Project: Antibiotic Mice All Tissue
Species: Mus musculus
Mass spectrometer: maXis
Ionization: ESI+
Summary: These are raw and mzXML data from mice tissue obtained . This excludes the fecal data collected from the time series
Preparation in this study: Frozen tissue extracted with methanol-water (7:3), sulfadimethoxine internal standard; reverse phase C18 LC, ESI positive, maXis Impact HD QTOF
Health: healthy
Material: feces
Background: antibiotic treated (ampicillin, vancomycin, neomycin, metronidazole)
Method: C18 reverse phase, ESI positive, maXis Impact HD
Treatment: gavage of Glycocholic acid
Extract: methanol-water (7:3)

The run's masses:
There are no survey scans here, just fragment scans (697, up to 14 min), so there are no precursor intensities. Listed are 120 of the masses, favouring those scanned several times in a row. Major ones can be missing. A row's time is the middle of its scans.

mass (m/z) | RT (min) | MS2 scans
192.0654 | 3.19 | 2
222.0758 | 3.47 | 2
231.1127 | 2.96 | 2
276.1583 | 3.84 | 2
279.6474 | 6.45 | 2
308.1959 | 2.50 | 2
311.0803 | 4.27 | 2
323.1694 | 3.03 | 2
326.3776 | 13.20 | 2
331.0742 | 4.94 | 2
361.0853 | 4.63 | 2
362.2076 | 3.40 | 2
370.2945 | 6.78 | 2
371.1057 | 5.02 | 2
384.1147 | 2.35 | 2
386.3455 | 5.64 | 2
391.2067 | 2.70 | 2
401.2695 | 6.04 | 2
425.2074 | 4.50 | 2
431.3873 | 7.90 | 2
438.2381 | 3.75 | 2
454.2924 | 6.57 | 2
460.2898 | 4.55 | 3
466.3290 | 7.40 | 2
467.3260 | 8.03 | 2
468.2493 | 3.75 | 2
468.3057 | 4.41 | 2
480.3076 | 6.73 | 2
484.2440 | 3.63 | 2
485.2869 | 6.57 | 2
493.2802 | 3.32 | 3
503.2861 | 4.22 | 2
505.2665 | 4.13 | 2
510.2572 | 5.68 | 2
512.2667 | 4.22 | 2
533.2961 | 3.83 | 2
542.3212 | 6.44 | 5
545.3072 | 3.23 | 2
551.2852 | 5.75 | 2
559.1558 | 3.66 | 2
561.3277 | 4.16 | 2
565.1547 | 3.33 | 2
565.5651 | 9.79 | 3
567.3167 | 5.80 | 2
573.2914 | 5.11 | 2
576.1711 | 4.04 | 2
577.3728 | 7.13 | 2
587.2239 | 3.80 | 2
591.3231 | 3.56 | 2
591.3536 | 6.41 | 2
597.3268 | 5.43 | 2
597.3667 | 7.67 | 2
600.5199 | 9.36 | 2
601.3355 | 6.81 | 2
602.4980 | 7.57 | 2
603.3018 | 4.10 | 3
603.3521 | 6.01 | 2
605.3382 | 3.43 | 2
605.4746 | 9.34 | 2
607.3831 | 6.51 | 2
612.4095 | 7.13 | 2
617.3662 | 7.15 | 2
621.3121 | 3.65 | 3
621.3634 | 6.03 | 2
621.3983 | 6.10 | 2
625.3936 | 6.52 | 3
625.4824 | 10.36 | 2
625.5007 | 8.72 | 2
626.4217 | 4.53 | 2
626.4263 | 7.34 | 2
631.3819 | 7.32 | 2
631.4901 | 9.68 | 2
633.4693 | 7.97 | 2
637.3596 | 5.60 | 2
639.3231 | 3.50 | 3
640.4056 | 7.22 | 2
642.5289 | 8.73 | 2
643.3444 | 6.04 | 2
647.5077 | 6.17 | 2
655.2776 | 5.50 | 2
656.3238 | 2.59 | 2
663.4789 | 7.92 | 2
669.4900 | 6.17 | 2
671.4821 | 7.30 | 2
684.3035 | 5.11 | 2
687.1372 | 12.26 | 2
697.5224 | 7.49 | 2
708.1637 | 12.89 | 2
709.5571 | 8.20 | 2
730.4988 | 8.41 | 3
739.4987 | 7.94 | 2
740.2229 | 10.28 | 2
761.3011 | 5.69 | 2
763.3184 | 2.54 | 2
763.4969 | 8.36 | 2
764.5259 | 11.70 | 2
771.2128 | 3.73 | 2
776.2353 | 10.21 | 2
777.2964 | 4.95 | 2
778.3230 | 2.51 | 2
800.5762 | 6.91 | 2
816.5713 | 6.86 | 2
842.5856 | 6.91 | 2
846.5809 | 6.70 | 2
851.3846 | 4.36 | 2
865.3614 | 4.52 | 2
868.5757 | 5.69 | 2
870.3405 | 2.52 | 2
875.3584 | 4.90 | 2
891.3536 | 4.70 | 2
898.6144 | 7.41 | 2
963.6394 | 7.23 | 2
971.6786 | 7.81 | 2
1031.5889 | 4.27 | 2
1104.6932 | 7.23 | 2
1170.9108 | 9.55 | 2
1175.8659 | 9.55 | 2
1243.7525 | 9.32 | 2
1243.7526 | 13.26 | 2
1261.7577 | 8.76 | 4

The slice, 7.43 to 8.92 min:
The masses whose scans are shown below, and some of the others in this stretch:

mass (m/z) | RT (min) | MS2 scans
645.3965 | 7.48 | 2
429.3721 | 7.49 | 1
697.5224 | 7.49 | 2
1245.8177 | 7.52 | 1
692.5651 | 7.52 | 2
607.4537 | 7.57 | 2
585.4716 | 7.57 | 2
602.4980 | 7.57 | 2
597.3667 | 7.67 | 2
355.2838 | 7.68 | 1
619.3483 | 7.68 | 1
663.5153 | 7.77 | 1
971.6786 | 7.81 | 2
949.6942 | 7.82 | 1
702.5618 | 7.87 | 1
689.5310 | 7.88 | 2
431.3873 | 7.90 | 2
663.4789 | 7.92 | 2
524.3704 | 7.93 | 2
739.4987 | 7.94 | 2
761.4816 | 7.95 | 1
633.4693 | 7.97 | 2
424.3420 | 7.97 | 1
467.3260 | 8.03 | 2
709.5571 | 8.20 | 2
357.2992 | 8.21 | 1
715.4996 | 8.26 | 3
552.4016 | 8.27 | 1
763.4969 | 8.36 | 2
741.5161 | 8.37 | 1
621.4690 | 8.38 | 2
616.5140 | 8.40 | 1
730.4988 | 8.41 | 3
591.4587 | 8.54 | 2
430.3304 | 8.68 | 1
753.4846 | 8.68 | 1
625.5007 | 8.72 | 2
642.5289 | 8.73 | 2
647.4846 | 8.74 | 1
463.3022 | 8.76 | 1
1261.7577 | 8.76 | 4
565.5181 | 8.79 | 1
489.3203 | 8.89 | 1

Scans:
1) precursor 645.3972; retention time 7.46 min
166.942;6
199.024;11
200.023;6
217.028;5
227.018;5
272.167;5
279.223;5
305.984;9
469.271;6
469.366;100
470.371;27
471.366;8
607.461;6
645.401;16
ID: Best ion formula, uncertain: C35H58NaO9+. Confidence 0.80.
Annotated peaks:
  199.024 C8H7O6+
  227.018 C9H7O7+
  645.401 C35H58NaO9+ precursor

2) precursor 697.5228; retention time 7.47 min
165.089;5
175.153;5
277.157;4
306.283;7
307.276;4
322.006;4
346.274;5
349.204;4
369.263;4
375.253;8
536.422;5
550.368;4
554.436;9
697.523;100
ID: Best ion formula, uncertain: C37H75N2NaO6P+. Another ion of the same compound would help confirm this.

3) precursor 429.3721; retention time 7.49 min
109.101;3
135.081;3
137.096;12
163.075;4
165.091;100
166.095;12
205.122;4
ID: Composition C29H49O2+; not identified further. Confidence 0.99. Likely class: Prenol lipids.
Annotated peaks:
  137.096 C9H13O+
  165.091 C10H13O2+
  205.122 C13H17O2+

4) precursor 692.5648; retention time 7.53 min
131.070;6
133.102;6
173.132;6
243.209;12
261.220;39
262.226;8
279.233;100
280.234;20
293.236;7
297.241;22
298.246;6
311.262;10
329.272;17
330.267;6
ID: Small ions: 173.132 C13H17+. No formula scored well. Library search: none.

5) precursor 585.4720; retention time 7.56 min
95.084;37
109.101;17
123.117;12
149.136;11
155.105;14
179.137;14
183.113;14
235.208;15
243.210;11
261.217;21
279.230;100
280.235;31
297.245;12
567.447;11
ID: Best ion formula, uncertain: C34H65O7+.

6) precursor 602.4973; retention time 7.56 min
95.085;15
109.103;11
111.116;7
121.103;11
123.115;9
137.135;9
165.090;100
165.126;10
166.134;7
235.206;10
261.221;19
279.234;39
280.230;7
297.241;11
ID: Best ion formula, uncertain: C34H68NO7+. Confidence 0.56.
Annotated peaks:
  95.085 C7H11+
  111.116 C8H15+
  165.090 C10H13O2+
  165.126 C11H17O+
  235.206 C16H27O+
  261.221 C18H29O+
  297.241 C18H33O3+

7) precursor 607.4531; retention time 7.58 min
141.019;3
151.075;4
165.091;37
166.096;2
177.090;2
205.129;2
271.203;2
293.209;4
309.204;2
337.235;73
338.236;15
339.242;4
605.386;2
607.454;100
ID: Best ion formula, uncertain: C34H64NaO7+.
Annotated peaks:
  141.019 C6H5O4+
  151.075 C9H11O2+
  165.091 C10H13O2+
  293.209 C16H30NaO3+
  607.454 C34H64NaO7+ precursor

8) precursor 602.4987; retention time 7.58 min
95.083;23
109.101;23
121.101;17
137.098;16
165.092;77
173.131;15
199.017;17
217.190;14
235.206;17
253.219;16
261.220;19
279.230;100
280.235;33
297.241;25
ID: Best ion formula, uncertain: C34H68NO7+.
Annotated peaks:
  109.101 C8H13+
  121.101 C9H13+
  235.206 C16H27O+
  261.220 C18H29O+
  279.230 C18H31O2+
  297.241 C18H33O3+

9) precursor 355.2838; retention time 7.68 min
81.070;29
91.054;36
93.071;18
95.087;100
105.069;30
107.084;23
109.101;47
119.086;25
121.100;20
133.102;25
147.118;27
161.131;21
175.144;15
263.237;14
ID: Composition C21H39O4+; not identified further. Confidence 1.00. Likely class: Fatty Acyls.
Annotated peaks:
  81.070 C6H9+
  91.054 C7H7+
  93.071 C7H9+
  109.101 C8H13+
  119.086 C9H11+
  121.100 C9H13+
  133.102 C10H13+
  147.118 C11H15+
  161.131 C12H17+
  263.237 C18H31O+ (C3H8O3 lost)

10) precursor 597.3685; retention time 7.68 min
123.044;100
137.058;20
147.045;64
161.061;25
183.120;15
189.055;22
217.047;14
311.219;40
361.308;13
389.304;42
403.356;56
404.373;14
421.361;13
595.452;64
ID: Small ions: 123.044 C7H7O2+. No formula scored well. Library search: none.

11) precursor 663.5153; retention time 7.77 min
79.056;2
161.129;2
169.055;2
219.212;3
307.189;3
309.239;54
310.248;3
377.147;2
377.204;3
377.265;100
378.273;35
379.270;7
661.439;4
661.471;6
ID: Best ion formula, uncertain: C38H72NaO7+. Confidence 0.51.
Annotated peaks:
  309.239 C17H34NaO3+
  377.265 C21H38NaO4+

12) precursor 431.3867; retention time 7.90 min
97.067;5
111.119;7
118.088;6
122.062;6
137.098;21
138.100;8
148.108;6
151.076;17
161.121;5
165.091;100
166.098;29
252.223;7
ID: Small ions: 148.108 C5H14N3O2+. Formula candidates: C29H51O2+, score 0.33. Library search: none.

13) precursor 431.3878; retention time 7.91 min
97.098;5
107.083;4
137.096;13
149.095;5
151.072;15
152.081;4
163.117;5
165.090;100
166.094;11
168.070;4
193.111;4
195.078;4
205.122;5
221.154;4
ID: Best ion formula, uncertain: C29H51O2+. This spectrum alone may not be enough to confirm it. Confidence 0.54.
Annotated peaks:
  137.096 C9H13O+
  165.090 C10H13O2+
  205.122 C13H17O2+
  221.154 C14H21O2+

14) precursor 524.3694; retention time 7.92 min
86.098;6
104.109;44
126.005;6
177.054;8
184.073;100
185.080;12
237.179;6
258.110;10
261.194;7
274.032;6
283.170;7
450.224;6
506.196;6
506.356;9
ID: Composition C26H55NO7P+; not identified further. Confidence 1.00.
Annotated peaks:
  177.054 C10H9O3+
  184.073 C5H15NO4P+
  185.080 C9H13O4+
  258.110 C8H21NO6P+
  283.170 C19H23O2+

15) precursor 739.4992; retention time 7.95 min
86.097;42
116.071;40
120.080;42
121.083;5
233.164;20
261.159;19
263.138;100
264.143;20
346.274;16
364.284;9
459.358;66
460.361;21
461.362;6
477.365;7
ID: C42H67N4O7+; most likely C42H66N4O7 as [M+H]+. No structure assigned. Confidence 0.98. Likely class: Carboxylic acids and derivatives.
Annotated peaks:
  86.097 C5H12N+
  116.071 C5H10NO2+
  120.080 C8H10N+
  233.164 C14H21N2O+
  261.159 C15H21N2O2+
  263.138 C14H19N2O3+
  346.274 C22H36NO2+
  364.284 C22H38NO3+
  459.358 C28H47N2O3+
  477.365 C23H49N4O6+

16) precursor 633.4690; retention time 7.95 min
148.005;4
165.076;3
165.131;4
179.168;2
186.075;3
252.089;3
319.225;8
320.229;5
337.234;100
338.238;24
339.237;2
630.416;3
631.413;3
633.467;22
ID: Best ion formula, uncertain: C36H66NaO7+. Confidence 0.71.
Ranked candidates for C36H66O7 [M+Na]+:
  CCCCCC=CCC(O)C(O)CCCCCCCC(=O)OC(CCCCCCCC(=O)O)C(O)CC=CCCCCC (in silico), p=6%
  CCCCCC=CCC(O)C(O)CCCCCCCC(=O)OC(CC=CCCCCC)C(O)CCCCCCCC(=O)O (in silico), p=3%
  CCCCCCC(O)CC=CCCCCCCC(O)C(=O)OC(CCCCCCC=CCC(O)CCCCCC)C(=O)O (in silico), p=3%
  not listed, p=88%
Annotated peaks:
  337.234 C18H34NaO4+
  633.467 C36H66NaO7+ precursor

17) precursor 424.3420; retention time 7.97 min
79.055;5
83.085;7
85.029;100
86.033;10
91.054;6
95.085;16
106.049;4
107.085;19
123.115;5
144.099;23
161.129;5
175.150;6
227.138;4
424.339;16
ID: C25H46NO4+; most likely C25H46NO4 as [M]+. No structure assigned. Confidence 0.90. Likely class: Fatty Acyls.
Annotated peaks:
  79.055 C6H7+
  83.085 C6H11+
  85.029 C4H5O2+
  91.054 C7H7+
  95.085 C7H11+
  106.049 C3H8NO3+
  107.085 C8H11+
  424.339 C25H46NO4+ precursor

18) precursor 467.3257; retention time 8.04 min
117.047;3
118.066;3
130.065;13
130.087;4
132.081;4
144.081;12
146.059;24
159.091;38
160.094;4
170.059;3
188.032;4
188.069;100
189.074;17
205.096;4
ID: C29H42N2O3, seen as [M+H]+: FA 18:2 amide of tryptophan. The chain is known only by its carbons and double bonds. Compound class: N-acyl amide.
Annotated peaks:
  130.065 C9H8N+
  132.081 C9H10N+
  144.081 C10H10N+
  146.059 C9H8NO+
  159.091 C10H11N2+
  170.059 C11H8NO+
  188.069 C11H10NO2+
  205.096 C11H13N2O2+

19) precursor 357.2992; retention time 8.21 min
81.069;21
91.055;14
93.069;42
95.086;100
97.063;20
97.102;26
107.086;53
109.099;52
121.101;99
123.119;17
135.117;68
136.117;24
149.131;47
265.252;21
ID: [M+H]+ of C21H40O4. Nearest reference: MG 18:1; the fit is partial. Class: monoacylglycerol.
Annotated peaks:
  81.069 C6H9+
  95.086 C7H11+
  97.102 C7H13+
  107.086 C8H11+
  121.101 C9H13+
  135.117 C10H15+
  149.131 C11H17+
  265.252 C18H33O+ (C3H8O3 lost)

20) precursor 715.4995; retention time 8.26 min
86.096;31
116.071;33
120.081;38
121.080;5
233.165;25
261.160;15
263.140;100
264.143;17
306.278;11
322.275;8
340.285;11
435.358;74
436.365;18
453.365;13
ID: C40H67N4O7+; most likely C40H66N4O7 as [M+H]+. No structure assigned. Confidence 0.97. Likely class: Polypeptides.
Annotated peaks:
  86.096 C5H12N+
  116.071 C5H10NO2+
  120.081 C8H10N+
  233.165 C14H21N2O+
  261.160 C15H21N2O2+
  263.140 C14H19N2O3+
  306.278 C20H36NO+
  322.275 C20H36NO2+
  340.285 C20H38NO3+
  435.358 C26H47N2O3+
  436.365 C26H48N2O3+•
  453.365 C21H49N4O6+

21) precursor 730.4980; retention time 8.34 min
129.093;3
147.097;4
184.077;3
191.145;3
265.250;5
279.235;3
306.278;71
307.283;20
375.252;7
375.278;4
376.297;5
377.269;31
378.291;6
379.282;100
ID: Best ion formula, uncertain: C39H73NO9P+. This scan alone may not settle the call. Confidence 0.79.
Ranked candidates for C39H72NO9P [M+H]+:
  CCCCCC=CCC=CCCCCCCCC(=O)NCCOP(=O)(O)OCC(COC(=O)CCCCCCC)OC(=O)CCCCCCC, p=10%
  CCCCCC=CCC=CCCCCCCCC(=O)NCCOP(=O)(O)OCC(COC(=O)CCCCC)OC(=O)CCCCCCCCC, p=10%
  CCCCCC=CCC=CCCCCCCCC(=O)NCCOP(=O)(O)OCC(COC(=O)CCCCCCCCC)OC(=O)CCCCC, p=10%
  CCCCCC=CCC=CCCCCCCCC(=O)NCCOP(=O)(O)OCC(COC(=O)CCCCCCCCCCC)OC(=O)CCC, p=4%
  CCCCCC=CCC=CCCCCCCCC(=O)NCCOP(=O)(O)OCC(COC(C)=O)OC(=O)CCCCCCCCCCCCC, p=4%
  not listed, p=62%
Annotated peaks:
  306.278 C20H36NO+
  375.252 C23H35O4+
  376.297 C20H43NO3P+
  377.269 C23H37O4+
  379.282 C23H39O4+

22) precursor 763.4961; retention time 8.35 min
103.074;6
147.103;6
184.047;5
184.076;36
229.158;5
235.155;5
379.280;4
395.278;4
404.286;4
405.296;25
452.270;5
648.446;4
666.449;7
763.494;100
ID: Best ion formula, uncertain: C40H73N2NaO8P+. Another ion of the same compound would help confirm this. Confidence 0.62.
Annotated peaks:
  147.103 C10H13N+•
  184.047 C7H8N2O4+•
  184.076 C12H10NO+
  229.158 C16H21O+
  235.155 C11H23O5+
  452.270 C25H41O5P+•
  763.494 C40H73N2NaO8P+ precursor

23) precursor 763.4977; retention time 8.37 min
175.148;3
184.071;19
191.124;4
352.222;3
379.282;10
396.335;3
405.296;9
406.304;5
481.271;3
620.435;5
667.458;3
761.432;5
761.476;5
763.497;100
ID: Best ion formula, uncertain: C40H73N2NaO8P+. Another ion of the same compound would help confirm this. Confidence 0.65.
Annotated peaks:
  175.148 C13H19+
  481.271 C26H42O6P+
  763.497 C40H73N2NaO8P+ precursor

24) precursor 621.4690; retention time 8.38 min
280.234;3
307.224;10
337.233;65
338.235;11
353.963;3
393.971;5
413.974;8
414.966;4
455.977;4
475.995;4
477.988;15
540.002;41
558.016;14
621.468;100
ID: Best ion formula, uncertain: C35H66NaO7+. This scan alone may not settle the call.

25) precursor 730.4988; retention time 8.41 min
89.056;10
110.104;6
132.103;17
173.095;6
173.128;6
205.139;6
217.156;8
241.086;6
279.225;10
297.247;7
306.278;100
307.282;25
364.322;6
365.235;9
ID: Best ion formula, uncertain: C39H73NO9P+. This scan alone may not settle the call. Confidence 0.86.
Ranked candidates for C39H72NO9P [M+H]+:
  CCCCCC=CCC=CCCCCCCCC(=O)NCCOP(=O)(O)OCC(COC(=O)CCCCCCC)OC(=O)CCCCCCC, p=11%
  CCCCCC=CCC=CCCCCCCCC(=O)NCCOP(=O)(O)OCC(COC(=O)CCCCC)OC(=O)CCCCCCCCC, p=11%
  CCCCCC=CCC=CCCCCCCCC(=O)NCCOP(=O)(O)OCC(COC(=O)CCCCCCCCC)OC(=O)CCCCC, p=11%
  CCCCCC=CCC=CCCCCCCCC(=O)NCCOP(=O)(O)OCC(COC(=O)CCCCCCCCCCC)OC(=O)CCC, p=5%
  CCCCCC=CCC=CCCCCCCCC(=O)NCCOP(=O)(O)OCC(COC(C)=O)OC(=O)CCCCCCCCCCCCC, p=4%
  not listed, p=58%
Annotated peaks:
  241.086 C15H13O3+
  306.278 C20H36NO+
  364.322 C23H42NO2+

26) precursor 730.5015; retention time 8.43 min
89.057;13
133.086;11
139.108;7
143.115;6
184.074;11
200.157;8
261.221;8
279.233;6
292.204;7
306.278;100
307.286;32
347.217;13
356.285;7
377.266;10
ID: Best ion formula, uncertain: C39H73NO9P+. Confidence 0.87. Likely class: Glycerophospholipids.
Ranked candidates for C39H72NO9P [M+H]+:
  CCCCCC=CCC=CCCCCCCCC(=O)NCCOP(=O)(O)OCC(COC(=O)CCCCCCC)OC(=O)CCCCCCC, p=14%
  CCCCCC=CCC=CCCCCCCCC(=O)NCCOP(=O)(O)OCC(COC(=O)CCCCC)OC(=O)CCCCCCCCC, p=14%
  CCCCCC=CCC=CCCCCCCCC(=O)NCCOP(=O)(O)OCC(COC(=O)CCCCCCCCC)OC(=O)CCCCC, p=14%
  CCCCCC=CCC=CCCCCCCCC(=O)NCCOP(=O)(O)OCC(COC(=O)CCCCCCCCCCC)OC(=O)CCC, p=6%
  CCCCCC=CCC=CCCCCCCCC(=O)NCCOP(=O)(O)OCC(COC(C)=O)OC(=O)CCCCCCCCCCCCC, p=5%
  not listed, p=47%
Annotated peaks:
  261.221 C18H29O+
  306.278 C20H36NO+

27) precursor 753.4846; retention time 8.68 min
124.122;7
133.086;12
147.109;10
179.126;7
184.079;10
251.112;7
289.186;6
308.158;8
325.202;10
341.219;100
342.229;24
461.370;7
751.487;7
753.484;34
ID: Small ions: 133.086 C6H13O3+. No formula scored well. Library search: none.

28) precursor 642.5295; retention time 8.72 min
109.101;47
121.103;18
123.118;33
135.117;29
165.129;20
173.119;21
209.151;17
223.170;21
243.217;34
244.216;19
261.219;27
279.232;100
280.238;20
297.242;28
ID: Best ion formula, uncertain: C37H72NO7+.

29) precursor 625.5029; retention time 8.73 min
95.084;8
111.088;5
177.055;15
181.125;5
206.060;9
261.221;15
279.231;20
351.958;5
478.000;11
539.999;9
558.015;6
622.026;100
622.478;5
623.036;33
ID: Best ion formula, uncertain: C37H69O7+. Some main peaks are unassigned, so the spectrum may be mixed.

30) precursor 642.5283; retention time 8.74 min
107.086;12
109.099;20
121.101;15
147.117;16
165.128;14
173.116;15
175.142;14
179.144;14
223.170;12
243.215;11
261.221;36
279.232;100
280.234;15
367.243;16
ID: C37H72NO7+; most likely C37H68O7 as [M+NH4]+. No structure assigned. This scan alone may not settle the call. Confidence 0.72.
Ranked candidates for C37H68O7 [M+NH4]+:
  Squamoxinone, CCCCCCCCCCCCC(O)C1CCC(C(O)CCCCCC(O)CCCCCCC2CC(CC(C)=O)C(=O)O2)O1, p=4%
  Annomontacin, CCCCCCCCCCCCC(O)C1CCC(C(O)CCCCCCC(O)CCCCCC(O)CC2=CC(C)OC2=O)O1, p=4%
  Rollinecin a, CCCCCCCCCCCCC(O)C1CCC(C(O)CCC(O)CCCCCCCCCC(O)CC2=CC(C)OC2=O)O1, p=3%
  not listed, p=89%
Annotated peaks:
  107.086 C8H11+
  121.101 C9H13+
  147.117 C11H15+
  261.221 C18H29O+
  279.232 C18H31O2+

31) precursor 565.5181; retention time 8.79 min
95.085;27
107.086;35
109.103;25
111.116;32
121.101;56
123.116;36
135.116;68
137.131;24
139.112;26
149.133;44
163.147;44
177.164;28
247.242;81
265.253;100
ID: Composition C36H69O4+; not identified further. Confidence 1.00. Likely class: Fatty Acyls.
Annotated peaks:
  95.085 C7H11+
  107.086 C8H11+
  111.116 C8H15+
  121.101 C9H13+
  123.116 C9H15+
  135.116 C10H15+
  137.131 C10H17+
  139.112 C9H15O+
  149.133 C11H17+
  163.147 C12H19+
  177.164 C13H21+
  247.242 C18H31+
  265.253 C18H33O+

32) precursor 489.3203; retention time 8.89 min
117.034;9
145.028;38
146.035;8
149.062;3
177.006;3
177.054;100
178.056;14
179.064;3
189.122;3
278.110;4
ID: Best ion formula, uncertain: C29H45O6+. Confidence 0.72. Likely class: Cinnamic acids and derivatives.
Annotated peaks:
  117.034 C8H5O+
  145.028 C9H5O2+
  177.054 C10H9O3+

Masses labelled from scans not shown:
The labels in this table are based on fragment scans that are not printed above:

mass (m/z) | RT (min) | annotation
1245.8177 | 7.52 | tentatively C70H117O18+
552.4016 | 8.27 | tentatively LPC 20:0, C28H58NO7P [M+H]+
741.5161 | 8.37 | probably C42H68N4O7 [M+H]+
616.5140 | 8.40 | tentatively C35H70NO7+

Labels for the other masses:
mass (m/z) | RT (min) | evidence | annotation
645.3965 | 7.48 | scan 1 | tentatively C35H58NaO9+
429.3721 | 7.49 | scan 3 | C29H49O2+
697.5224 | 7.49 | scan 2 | tentatively C37H75N2NaO6P+
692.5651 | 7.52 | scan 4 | unlabelled
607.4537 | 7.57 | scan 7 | tentatively C34H64NaO7+
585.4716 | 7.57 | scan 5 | tentatively C34H65O7+
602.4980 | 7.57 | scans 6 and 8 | tentatively C34H68NO7+
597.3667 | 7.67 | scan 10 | unlabelled
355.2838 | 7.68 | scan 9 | C21H39O4+
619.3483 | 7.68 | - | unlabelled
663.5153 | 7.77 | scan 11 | tentatively C38H72NaO7+
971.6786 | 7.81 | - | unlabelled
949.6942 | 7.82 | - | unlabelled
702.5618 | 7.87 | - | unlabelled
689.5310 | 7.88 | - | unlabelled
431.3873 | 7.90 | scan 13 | tentatively C29H51O2+
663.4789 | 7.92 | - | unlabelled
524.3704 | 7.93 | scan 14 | C26H55NO7P+
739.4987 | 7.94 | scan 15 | probably C42H66N4O7 [M+H]+
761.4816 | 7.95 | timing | probably [M+Na]+ of the molecule that gives 739.4987 (C42H66N4O7)
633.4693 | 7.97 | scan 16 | tentatively C36H66NaO7+
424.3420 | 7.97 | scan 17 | probably C25H46NO4 [M]+
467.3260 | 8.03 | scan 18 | putatively FA 18:2 amide of tryptophan, C29H42N2O3 [M+H]+
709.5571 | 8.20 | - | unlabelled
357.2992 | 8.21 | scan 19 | tentatively MG 18:1 or an isomer, C21H40O4 [M+H]+
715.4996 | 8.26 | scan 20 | probably C40H66N4O7 [M+H]+
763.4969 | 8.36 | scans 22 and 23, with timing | tentatively C40H73N2NaO8P+, though it may just be [M+Na]+ of the molecule that gives 741.5161 (C42H68N4O7)
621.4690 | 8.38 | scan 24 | tentatively C35H66NaO7+
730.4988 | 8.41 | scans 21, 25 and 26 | tentatively C39H73NO9P+
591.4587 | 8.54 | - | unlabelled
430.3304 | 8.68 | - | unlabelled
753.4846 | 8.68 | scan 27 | unlabelled
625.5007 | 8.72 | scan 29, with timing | probably [M+H]+ of the molecule that gives 642.5289 (C37H68O7)
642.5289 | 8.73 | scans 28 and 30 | probably C37H68O7 [M+NH4]+
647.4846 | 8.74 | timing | probably [M+Na]+ of the molecule that gives 642.5289 (C37H68O7)
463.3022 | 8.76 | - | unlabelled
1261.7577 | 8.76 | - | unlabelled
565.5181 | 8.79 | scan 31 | C36H69O4+
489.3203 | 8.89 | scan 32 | tentatively C29H45O6+

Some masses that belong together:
- At 7.94 min, 2 masses probably come from one molecule, C42H66N4O7: 739.4987 [M+H]+ and 761.4816 [M+Na]+.
- At 8.73 min, 3 masses probably come from one molecule, C37H68O7: 642.5289 [M+NH4]+, 625.5007 [M+H]+ and 647.4846 [M+Na]+.